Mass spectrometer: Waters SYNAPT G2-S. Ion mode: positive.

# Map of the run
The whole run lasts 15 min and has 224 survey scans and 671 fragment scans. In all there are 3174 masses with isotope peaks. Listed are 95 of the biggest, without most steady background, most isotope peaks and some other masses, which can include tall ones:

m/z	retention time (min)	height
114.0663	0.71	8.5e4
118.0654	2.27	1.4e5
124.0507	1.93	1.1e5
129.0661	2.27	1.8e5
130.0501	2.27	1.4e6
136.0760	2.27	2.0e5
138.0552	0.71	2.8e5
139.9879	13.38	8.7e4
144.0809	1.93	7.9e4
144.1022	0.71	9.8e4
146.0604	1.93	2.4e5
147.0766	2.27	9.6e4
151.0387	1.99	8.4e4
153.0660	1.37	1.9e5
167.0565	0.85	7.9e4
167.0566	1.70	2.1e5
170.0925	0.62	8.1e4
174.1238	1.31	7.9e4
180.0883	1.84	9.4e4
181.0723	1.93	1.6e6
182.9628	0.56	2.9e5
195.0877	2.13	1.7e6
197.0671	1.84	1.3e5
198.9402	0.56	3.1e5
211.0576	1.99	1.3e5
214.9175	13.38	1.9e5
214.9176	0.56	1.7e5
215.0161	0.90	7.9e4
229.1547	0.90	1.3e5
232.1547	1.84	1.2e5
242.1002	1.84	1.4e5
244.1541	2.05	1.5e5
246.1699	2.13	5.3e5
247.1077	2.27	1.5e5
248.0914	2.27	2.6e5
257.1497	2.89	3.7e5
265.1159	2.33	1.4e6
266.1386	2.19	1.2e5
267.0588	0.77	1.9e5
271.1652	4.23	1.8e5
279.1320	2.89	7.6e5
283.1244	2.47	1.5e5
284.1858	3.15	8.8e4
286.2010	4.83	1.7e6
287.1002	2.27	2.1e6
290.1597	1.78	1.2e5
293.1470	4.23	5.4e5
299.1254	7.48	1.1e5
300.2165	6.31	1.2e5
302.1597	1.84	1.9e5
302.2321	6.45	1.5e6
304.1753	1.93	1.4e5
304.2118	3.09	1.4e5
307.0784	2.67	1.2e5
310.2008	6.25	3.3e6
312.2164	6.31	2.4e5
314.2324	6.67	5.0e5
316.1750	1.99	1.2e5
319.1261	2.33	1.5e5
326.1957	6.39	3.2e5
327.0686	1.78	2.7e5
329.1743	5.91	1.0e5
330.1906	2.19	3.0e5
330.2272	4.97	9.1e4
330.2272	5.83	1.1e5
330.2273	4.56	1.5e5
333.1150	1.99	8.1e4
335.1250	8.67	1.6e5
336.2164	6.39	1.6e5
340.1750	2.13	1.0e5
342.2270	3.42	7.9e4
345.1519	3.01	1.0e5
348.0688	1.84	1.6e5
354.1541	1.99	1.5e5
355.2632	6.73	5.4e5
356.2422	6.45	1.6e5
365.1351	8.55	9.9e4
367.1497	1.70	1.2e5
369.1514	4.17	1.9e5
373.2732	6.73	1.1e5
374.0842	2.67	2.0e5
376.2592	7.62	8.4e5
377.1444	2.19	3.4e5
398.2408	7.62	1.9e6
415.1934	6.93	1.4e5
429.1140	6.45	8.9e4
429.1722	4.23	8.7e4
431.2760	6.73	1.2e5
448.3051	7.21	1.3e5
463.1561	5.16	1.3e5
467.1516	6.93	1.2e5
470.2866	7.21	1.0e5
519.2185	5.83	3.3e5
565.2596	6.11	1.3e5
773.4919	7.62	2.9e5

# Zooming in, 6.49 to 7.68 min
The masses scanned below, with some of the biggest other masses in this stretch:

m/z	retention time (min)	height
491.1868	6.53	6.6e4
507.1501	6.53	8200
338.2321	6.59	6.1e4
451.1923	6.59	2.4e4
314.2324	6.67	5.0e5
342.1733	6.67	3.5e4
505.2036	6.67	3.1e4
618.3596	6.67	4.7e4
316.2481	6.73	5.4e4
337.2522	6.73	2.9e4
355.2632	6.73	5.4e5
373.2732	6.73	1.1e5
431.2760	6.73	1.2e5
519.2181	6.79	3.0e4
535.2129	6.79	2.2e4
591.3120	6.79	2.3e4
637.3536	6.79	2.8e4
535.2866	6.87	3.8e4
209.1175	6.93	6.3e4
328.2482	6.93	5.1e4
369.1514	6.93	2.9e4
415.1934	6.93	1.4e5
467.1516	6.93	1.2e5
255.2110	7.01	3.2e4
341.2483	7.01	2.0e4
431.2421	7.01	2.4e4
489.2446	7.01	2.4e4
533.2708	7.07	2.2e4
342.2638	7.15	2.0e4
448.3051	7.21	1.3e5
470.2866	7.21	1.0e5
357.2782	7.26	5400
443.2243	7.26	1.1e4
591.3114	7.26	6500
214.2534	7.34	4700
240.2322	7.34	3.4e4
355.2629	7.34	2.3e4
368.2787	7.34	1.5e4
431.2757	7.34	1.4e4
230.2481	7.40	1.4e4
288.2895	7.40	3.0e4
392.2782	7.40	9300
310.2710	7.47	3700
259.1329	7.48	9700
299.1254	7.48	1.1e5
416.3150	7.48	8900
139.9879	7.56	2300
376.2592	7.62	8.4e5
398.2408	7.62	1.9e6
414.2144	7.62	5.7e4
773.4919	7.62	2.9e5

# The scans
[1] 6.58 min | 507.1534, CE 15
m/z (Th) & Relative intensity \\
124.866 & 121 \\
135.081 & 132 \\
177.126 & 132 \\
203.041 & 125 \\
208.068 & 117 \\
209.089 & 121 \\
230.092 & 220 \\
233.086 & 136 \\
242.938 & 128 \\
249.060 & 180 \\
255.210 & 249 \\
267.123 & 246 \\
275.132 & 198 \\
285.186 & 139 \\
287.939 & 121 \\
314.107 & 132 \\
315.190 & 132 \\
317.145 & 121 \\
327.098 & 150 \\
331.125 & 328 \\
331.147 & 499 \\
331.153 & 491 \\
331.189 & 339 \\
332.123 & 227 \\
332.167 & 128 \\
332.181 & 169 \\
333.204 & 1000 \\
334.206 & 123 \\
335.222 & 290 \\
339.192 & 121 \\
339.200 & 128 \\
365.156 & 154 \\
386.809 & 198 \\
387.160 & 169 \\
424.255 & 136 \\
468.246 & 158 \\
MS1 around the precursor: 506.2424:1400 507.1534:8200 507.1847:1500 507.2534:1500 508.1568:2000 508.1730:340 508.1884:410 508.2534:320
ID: By mass alone: 135.081 C9H11O+. Candidate ion formulas, none certain: C21H33O10P2+ 0.36.

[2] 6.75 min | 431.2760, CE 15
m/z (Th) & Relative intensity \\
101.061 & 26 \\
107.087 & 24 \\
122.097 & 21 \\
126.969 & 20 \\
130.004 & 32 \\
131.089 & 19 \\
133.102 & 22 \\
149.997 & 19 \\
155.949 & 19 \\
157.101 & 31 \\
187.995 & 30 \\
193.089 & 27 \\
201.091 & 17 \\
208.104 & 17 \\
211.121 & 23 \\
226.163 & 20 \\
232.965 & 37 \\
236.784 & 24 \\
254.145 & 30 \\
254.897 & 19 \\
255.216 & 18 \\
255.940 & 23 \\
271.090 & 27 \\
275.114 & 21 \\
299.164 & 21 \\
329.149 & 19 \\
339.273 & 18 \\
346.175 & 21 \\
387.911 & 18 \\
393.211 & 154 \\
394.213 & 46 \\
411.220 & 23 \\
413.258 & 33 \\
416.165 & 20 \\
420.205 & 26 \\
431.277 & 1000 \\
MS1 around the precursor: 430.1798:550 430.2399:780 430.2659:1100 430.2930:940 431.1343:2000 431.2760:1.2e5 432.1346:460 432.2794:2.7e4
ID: By mass alone: 133.102 C10H13+, 122.097 C8H12N+, 107.087 C8H11+, 101.061 C5H9O2+.

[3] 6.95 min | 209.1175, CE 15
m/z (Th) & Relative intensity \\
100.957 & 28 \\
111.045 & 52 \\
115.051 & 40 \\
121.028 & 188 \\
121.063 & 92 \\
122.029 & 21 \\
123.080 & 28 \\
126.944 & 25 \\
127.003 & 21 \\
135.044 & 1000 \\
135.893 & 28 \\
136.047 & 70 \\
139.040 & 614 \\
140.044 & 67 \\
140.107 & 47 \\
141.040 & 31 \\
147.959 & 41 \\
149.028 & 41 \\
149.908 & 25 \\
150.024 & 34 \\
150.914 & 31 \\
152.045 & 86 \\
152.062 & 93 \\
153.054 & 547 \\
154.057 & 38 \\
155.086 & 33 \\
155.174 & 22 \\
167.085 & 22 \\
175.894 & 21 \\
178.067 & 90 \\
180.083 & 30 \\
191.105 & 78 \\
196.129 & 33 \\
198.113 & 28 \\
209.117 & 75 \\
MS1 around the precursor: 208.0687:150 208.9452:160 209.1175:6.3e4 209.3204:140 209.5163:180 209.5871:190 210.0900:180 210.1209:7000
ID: Ion formula C12H17O3+; adduct and structure open.
Assigned peaks:
- 111.045 C6H7O2+
- 121.028 C7H5O2+
- 121.063 C8H9O+
- 135.044 C8H7O2+
- 139.040 C7H7O3+
- 153.054 C8H9O3+
- 191.105 C12H15O2+
- 209.117 precursor

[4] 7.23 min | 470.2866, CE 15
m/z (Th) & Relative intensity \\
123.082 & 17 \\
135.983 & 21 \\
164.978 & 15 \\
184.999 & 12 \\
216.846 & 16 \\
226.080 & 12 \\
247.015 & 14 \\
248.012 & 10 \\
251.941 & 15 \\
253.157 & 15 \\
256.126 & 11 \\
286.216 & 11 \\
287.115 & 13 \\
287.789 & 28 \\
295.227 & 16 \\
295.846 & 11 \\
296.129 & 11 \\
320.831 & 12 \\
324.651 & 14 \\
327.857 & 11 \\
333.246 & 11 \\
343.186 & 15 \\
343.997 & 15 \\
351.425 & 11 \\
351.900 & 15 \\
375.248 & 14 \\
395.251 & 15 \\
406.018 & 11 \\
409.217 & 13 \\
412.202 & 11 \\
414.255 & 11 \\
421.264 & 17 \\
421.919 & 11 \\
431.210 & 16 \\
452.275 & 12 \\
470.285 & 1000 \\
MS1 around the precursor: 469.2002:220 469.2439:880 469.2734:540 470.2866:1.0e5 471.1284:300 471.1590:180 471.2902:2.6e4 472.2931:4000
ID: Ion formula C26H41NNaO5+; adduct and structure open. A better scan would help confirm this.

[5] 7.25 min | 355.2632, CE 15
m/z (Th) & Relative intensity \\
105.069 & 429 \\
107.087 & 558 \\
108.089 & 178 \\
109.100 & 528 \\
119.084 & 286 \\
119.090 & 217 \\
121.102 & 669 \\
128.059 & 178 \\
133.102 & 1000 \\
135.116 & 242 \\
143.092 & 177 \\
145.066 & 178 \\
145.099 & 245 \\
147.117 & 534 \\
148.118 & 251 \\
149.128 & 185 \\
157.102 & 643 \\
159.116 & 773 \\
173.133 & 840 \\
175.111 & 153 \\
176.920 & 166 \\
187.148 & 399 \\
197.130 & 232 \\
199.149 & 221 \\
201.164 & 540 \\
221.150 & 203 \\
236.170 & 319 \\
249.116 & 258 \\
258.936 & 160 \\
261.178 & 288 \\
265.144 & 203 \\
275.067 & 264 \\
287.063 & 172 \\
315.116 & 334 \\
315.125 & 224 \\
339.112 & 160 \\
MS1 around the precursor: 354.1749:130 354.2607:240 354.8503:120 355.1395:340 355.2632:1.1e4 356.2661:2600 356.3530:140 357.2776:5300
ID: Tentative composition C24H35O2+.
Assigned peaks:
- 105.069 C8H9+
- 107.087 C8H11+
- 109.100 C8H13+
- 119.084 C9H11+
- 121.102 C9H13+
- 133.102 C10H13+
- 135.116 C10H15+
- 145.066 C10H9O+
- 147.117 C11H15+
- 157.102 C12H13+
- 159.116 C12H15+
- 173.133 C13H17+
- 175.111 C12H15O+
- 187.148 C14H19+
- 199.149 C15H19+
- 201.164 C15H21+

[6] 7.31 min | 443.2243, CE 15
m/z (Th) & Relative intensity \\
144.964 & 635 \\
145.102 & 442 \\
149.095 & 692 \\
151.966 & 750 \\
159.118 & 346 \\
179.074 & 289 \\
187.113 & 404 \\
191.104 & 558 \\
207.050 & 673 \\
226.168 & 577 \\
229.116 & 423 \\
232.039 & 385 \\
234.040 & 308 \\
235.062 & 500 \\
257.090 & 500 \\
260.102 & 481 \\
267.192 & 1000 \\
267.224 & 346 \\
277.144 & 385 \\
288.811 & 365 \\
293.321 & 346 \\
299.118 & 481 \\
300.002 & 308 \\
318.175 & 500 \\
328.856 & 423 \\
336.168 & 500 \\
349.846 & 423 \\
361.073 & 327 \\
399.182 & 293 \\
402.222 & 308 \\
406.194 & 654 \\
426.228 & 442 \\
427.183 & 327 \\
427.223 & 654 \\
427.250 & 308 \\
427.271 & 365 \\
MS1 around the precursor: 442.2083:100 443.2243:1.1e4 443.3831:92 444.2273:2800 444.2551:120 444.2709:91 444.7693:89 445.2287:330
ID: Tentative composition C20H36NaO9+. A better scan would help confirm this. Much of the strong signal is not assigned to this ion.

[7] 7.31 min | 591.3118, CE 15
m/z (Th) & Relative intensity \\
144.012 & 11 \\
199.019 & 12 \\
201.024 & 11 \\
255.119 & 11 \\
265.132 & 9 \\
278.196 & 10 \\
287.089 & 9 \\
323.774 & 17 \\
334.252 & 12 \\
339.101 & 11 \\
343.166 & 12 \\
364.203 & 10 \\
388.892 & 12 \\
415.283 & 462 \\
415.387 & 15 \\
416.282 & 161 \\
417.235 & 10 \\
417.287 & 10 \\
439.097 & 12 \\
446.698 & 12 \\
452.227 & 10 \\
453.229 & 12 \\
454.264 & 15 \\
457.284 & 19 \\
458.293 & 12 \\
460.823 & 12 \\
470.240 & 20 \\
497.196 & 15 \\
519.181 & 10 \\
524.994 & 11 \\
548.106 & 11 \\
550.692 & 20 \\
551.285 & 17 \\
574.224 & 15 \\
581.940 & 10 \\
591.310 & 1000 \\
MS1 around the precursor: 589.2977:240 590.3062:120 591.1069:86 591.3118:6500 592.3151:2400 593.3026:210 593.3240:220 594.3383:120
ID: Ion formula C30H48NaO10+; adduct and structure open. A better scan would help confirm this.
Assigned peaks:
- 415.283 C24H40NaO4+
- 457.284 C24H41O8+
- 591.310 precursor

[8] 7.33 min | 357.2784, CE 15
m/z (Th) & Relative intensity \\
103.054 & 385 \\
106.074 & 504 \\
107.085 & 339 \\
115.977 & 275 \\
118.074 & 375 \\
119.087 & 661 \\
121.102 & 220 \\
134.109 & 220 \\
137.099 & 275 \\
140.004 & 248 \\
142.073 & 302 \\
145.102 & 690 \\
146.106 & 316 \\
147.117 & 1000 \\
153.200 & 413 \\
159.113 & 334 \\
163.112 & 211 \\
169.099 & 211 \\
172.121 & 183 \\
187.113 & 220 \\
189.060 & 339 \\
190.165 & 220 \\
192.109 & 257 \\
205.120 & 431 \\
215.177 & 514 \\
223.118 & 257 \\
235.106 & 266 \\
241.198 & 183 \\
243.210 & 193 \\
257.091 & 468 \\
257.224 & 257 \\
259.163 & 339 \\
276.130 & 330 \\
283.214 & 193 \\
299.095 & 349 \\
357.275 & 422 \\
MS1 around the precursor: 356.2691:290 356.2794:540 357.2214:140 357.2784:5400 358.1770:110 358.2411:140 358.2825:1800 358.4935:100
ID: Tentative composition C24H37O2+. Much of the strong signal is not assigned to this ion.

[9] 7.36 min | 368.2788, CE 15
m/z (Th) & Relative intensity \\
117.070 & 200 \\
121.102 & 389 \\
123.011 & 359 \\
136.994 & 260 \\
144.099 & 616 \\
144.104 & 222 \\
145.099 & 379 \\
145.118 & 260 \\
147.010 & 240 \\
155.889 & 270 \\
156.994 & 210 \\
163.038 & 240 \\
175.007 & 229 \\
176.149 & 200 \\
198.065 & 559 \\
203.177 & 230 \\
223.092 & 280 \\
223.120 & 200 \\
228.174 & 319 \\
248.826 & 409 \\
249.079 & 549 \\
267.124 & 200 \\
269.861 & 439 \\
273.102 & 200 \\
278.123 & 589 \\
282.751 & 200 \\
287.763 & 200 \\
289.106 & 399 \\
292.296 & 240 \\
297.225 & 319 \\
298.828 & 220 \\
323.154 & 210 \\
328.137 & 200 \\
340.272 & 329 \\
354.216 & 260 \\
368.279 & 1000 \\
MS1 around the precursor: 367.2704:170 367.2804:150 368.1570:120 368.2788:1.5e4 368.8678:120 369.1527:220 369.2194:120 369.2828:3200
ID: Tentative composition C21H38NO4+. A better scan would help confirm this. Much of the strong signal is not assigned to this ion.

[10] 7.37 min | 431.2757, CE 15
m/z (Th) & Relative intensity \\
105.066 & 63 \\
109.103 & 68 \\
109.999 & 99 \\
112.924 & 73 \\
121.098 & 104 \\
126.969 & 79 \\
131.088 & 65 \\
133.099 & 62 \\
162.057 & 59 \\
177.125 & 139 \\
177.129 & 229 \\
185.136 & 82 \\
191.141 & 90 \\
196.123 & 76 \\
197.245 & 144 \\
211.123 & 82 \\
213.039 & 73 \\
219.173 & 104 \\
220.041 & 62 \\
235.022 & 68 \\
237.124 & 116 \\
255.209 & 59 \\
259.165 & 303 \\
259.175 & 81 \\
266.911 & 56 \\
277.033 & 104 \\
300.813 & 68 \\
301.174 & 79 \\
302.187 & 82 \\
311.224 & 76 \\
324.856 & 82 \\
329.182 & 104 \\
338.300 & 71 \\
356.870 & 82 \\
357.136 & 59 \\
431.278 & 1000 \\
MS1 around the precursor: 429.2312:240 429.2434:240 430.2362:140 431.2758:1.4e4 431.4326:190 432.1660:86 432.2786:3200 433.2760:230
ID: By mass alone: 109.103 C8H13+.

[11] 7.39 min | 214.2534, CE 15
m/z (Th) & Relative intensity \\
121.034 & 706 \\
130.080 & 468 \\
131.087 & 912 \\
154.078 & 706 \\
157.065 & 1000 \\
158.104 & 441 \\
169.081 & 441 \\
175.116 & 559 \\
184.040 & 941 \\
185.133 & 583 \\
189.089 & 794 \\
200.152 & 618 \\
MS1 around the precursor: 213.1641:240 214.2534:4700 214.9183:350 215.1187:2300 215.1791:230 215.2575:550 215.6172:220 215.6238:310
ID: Tentative composition C14H32N+. A better scan would help confirm this. Much of the strong signal is not assigned to this ion.

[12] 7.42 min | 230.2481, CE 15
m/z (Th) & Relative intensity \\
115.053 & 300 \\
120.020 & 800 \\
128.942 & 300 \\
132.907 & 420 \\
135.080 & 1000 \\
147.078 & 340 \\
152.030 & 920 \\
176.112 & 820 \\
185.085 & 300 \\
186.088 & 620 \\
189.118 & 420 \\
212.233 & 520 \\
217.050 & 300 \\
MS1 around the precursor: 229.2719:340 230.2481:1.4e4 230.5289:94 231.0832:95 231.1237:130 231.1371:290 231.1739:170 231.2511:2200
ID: Tentative composition C14H32NO+. A better scan would help confirm this. Much of the strong signal is not assigned to this ion.

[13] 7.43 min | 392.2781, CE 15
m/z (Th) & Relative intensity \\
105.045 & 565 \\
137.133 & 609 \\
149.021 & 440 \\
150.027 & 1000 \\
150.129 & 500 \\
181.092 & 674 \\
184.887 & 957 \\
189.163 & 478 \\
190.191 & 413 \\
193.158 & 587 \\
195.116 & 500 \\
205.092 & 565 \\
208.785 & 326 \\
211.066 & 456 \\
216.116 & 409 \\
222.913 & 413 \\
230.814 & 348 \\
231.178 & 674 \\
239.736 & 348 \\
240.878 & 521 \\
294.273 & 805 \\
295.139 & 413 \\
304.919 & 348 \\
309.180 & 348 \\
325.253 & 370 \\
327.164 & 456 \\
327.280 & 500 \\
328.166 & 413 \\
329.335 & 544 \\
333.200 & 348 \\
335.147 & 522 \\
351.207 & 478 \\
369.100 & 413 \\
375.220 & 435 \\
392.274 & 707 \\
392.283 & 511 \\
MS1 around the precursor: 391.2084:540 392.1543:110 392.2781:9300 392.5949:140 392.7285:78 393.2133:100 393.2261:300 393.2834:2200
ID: Tentative composition C23H38NO4+. A better scan would help confirm this. Much of the strong signal is not assigned to this ion.

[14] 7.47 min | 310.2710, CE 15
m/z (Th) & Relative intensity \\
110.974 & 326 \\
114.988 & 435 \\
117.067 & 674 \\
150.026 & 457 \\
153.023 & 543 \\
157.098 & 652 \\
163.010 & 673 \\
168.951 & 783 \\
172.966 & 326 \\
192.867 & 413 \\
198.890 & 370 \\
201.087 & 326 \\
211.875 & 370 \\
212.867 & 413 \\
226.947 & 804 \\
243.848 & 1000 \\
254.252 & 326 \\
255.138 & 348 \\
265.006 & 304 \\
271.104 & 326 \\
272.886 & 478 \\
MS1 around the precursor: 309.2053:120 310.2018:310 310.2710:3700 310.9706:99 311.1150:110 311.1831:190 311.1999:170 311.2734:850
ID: Tentative composition C17H37NNaO2+. This ion alone may not settle the call. Much of the strong signal is not assigned to this ion.

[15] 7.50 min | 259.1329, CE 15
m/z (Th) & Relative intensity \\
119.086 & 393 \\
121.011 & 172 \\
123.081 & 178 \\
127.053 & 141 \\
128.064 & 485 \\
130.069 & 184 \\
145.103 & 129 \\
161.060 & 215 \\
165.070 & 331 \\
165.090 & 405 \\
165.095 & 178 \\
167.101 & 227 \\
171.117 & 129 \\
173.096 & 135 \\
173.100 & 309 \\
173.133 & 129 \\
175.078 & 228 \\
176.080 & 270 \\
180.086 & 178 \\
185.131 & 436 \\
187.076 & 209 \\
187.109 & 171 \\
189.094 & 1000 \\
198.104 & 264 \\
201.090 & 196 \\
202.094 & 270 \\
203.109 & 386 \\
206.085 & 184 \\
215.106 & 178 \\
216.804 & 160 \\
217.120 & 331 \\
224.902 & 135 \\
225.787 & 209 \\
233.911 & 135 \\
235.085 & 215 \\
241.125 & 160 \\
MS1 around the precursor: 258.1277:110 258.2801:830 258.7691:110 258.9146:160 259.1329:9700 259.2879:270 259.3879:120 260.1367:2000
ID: Tentative composition C16H19O3+. Much of the strong signal is not assigned to this ion.

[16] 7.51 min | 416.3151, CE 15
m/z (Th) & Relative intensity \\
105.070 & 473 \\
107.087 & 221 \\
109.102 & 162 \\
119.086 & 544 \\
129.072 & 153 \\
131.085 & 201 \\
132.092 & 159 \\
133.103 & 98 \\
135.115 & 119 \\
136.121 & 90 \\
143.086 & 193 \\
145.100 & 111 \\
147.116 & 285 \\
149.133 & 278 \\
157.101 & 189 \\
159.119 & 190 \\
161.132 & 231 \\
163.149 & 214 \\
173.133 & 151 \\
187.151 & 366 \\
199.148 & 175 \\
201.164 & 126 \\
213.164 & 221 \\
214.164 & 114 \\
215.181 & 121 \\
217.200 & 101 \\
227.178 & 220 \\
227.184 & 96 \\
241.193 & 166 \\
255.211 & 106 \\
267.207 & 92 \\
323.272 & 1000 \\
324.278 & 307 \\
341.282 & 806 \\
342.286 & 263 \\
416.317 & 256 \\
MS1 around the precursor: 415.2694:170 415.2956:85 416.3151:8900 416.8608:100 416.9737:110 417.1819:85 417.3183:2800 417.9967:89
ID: Ion formula C26H42NO3+; adduct and structure open.
Assigned peaks:
- 105.070 C8H9+
- 107.087 C8H11+
- 109.102 C8H13+
- 119.086 C9H11+
- 131.085 C10H11+
- 143.086 C11H11+
- 145.100 C11H13+
- 147.116 C11H15+
- 149.133 C11H17+
- 157.101 C12H13+
- 161.132 C12H17+
- 163.149 C12H19+
- 173.133 C13H17+
- 199.148 C15H19+
- 201.164 C15H21+
- 213.164 C16H21+
- 215.181 C16H23+
- 227.178 C17H23+
- 255.211 C19H27+
- 323.272 C24H35+
- 341.282 C24H37O+
- 416.317 precursor

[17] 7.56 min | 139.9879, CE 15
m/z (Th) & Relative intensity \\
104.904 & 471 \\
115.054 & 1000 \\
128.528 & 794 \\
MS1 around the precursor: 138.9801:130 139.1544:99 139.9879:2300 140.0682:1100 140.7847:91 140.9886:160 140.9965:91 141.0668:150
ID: Reads as inorganic or metal-containing ion. A better scan would help confirm this. The spectrum may be mixed.

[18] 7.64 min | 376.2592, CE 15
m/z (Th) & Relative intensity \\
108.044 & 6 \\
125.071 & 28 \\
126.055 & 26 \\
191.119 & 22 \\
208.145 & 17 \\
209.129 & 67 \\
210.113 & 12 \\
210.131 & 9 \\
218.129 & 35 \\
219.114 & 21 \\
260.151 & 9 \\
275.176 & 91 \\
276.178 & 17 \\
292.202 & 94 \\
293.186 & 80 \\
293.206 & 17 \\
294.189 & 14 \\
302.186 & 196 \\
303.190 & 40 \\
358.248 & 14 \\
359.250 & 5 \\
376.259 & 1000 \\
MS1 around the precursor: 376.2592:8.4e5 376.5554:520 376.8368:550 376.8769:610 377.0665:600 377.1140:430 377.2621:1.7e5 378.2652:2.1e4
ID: [M+H]+ of C21H33N3O3, probably CC(C)(C)C(=O)Nc1cc(NC(=O)C(C)(C)C)cc(NC(=O)C(C)(C)C)c1.
Ranked candidates for C21H33N3O3 [M+H]+:
- CC(C)(C)C(=O)Nc1cc(NC(=O)C(C)(C)C)cc(NC(=O)C(C)(C)C)c1: 0.70
- not listed: 0.30
Assigned peaks:
- 125.071 C6H9N2O+
- 126.055 C6H8NO2+
- 191.119 C11H15N2O+
- 208.145 C11H18N3O+
- 209.129 C11H17N2O2+
- 210.113 C11H16NO3+
- 218.129 C12H16N3O+
- 219.114 C12H15N2O2+
- 275.176 C16H23N2O2+ (*c1cc(NC(=O)C(C)(C)C)cc(NC(=O)C(C)(C)C)c1)
- 292.202 C16H26N3O2+ (*Nc1cc(NC(=O)C(C)(C)C)cc(NC(=O)C(C)(C)C)c1)
- 293.186 C16H25N2O3+
- 302.186 C17H24N3O2+
- 358.248 C21H32N3O2+
- 376.259 precursor

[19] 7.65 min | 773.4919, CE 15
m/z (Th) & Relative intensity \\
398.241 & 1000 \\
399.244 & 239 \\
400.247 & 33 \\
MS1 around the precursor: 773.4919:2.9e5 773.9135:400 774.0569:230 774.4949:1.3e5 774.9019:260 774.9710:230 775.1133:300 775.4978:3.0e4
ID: Appears at about the same time as scan 18, and together they fit one molecule, C21H33N3O3, as [M+H]+ there and [2M+Na]+ here. So this ion is probably C42H66N6NaO6+.

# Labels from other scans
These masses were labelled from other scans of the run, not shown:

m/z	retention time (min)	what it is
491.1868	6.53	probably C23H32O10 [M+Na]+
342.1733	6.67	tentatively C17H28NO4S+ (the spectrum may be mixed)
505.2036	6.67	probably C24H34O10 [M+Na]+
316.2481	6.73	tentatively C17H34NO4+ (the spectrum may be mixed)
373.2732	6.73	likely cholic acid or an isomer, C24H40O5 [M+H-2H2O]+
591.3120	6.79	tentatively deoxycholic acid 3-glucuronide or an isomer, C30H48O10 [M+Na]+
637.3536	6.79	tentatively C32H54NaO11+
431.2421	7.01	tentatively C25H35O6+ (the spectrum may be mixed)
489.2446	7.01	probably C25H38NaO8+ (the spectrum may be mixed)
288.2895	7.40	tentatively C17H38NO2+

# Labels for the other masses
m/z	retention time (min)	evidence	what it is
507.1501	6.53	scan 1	not assigned
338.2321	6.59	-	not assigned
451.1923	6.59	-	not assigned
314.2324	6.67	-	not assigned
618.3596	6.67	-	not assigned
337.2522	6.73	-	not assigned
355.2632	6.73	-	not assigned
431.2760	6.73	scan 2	not assigned
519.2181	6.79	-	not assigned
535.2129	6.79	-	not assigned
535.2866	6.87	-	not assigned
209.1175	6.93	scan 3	C12H17O3+
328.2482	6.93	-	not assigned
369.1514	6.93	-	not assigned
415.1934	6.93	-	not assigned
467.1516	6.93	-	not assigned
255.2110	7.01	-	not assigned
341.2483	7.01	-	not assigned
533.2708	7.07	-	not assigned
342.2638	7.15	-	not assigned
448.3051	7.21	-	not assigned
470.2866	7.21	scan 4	probably C26H41NNaO5+
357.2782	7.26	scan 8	tentatively C24H37O2+ (the spectrum may be mixed)
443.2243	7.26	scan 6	tentatively C20H36NaO9+ (the spectrum may be mixed)
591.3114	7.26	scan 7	probably C30H48NaO10+
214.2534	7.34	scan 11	tentatively C14H32N+ (the spectrum may be mixed)
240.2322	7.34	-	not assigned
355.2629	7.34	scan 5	tentatively C24H35O2+
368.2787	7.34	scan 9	tentatively C21H38NO4+ (the spectrum may be mixed)
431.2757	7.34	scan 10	not assigned
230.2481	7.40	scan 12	tentatively C14H32NO+ (the spectrum may be mixed)
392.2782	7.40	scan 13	tentatively C23H38NO4+ (the spectrum may be mixed)
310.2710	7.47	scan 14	tentatively C17H37NNaO2+ (the spectrum may be mixed)
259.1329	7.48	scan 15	tentatively C16H19O3+ (the spectrum may be mixed)
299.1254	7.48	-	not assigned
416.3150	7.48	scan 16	C26H42NO3+
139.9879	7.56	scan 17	probably an inorganic or metal-containing ion
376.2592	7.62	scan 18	likely CC(C)(C)C(=O)Nc1cc(NC(=O)C(C)(C)C)cc(NC(=O)C(C)(C)C)c1, C21H33N3O3 [M+H]+, usually a lab contaminant
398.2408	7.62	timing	probably [M+Na]+ of the molecule that gives 376.2592 (C21H33N3O3), usually a lab contaminant
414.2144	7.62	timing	probably [M+K]+ of the molecule that gives 376.2592 (C21H33N3O3), usually a lab contaminant
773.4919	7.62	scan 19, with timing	probably [2M+Na]+ of the molecule that gives 376.2592 (C21H33N3O3), usually a lab contaminant

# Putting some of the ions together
- At 7.62 min, 4 masses probably come from one molecule, likely CC(C)(C)C(=O)Nc1cc(NC(=O)C(C)(C)C)cc(NC(=O)C(C)(C)C)c1 (C21H33N3O3), usually a lab contaminant: 376.2592 [M+H]+, 398.2408 [M+Na]+, 414.2144 [M+K]+ and 773.4919 [2M+Na]+.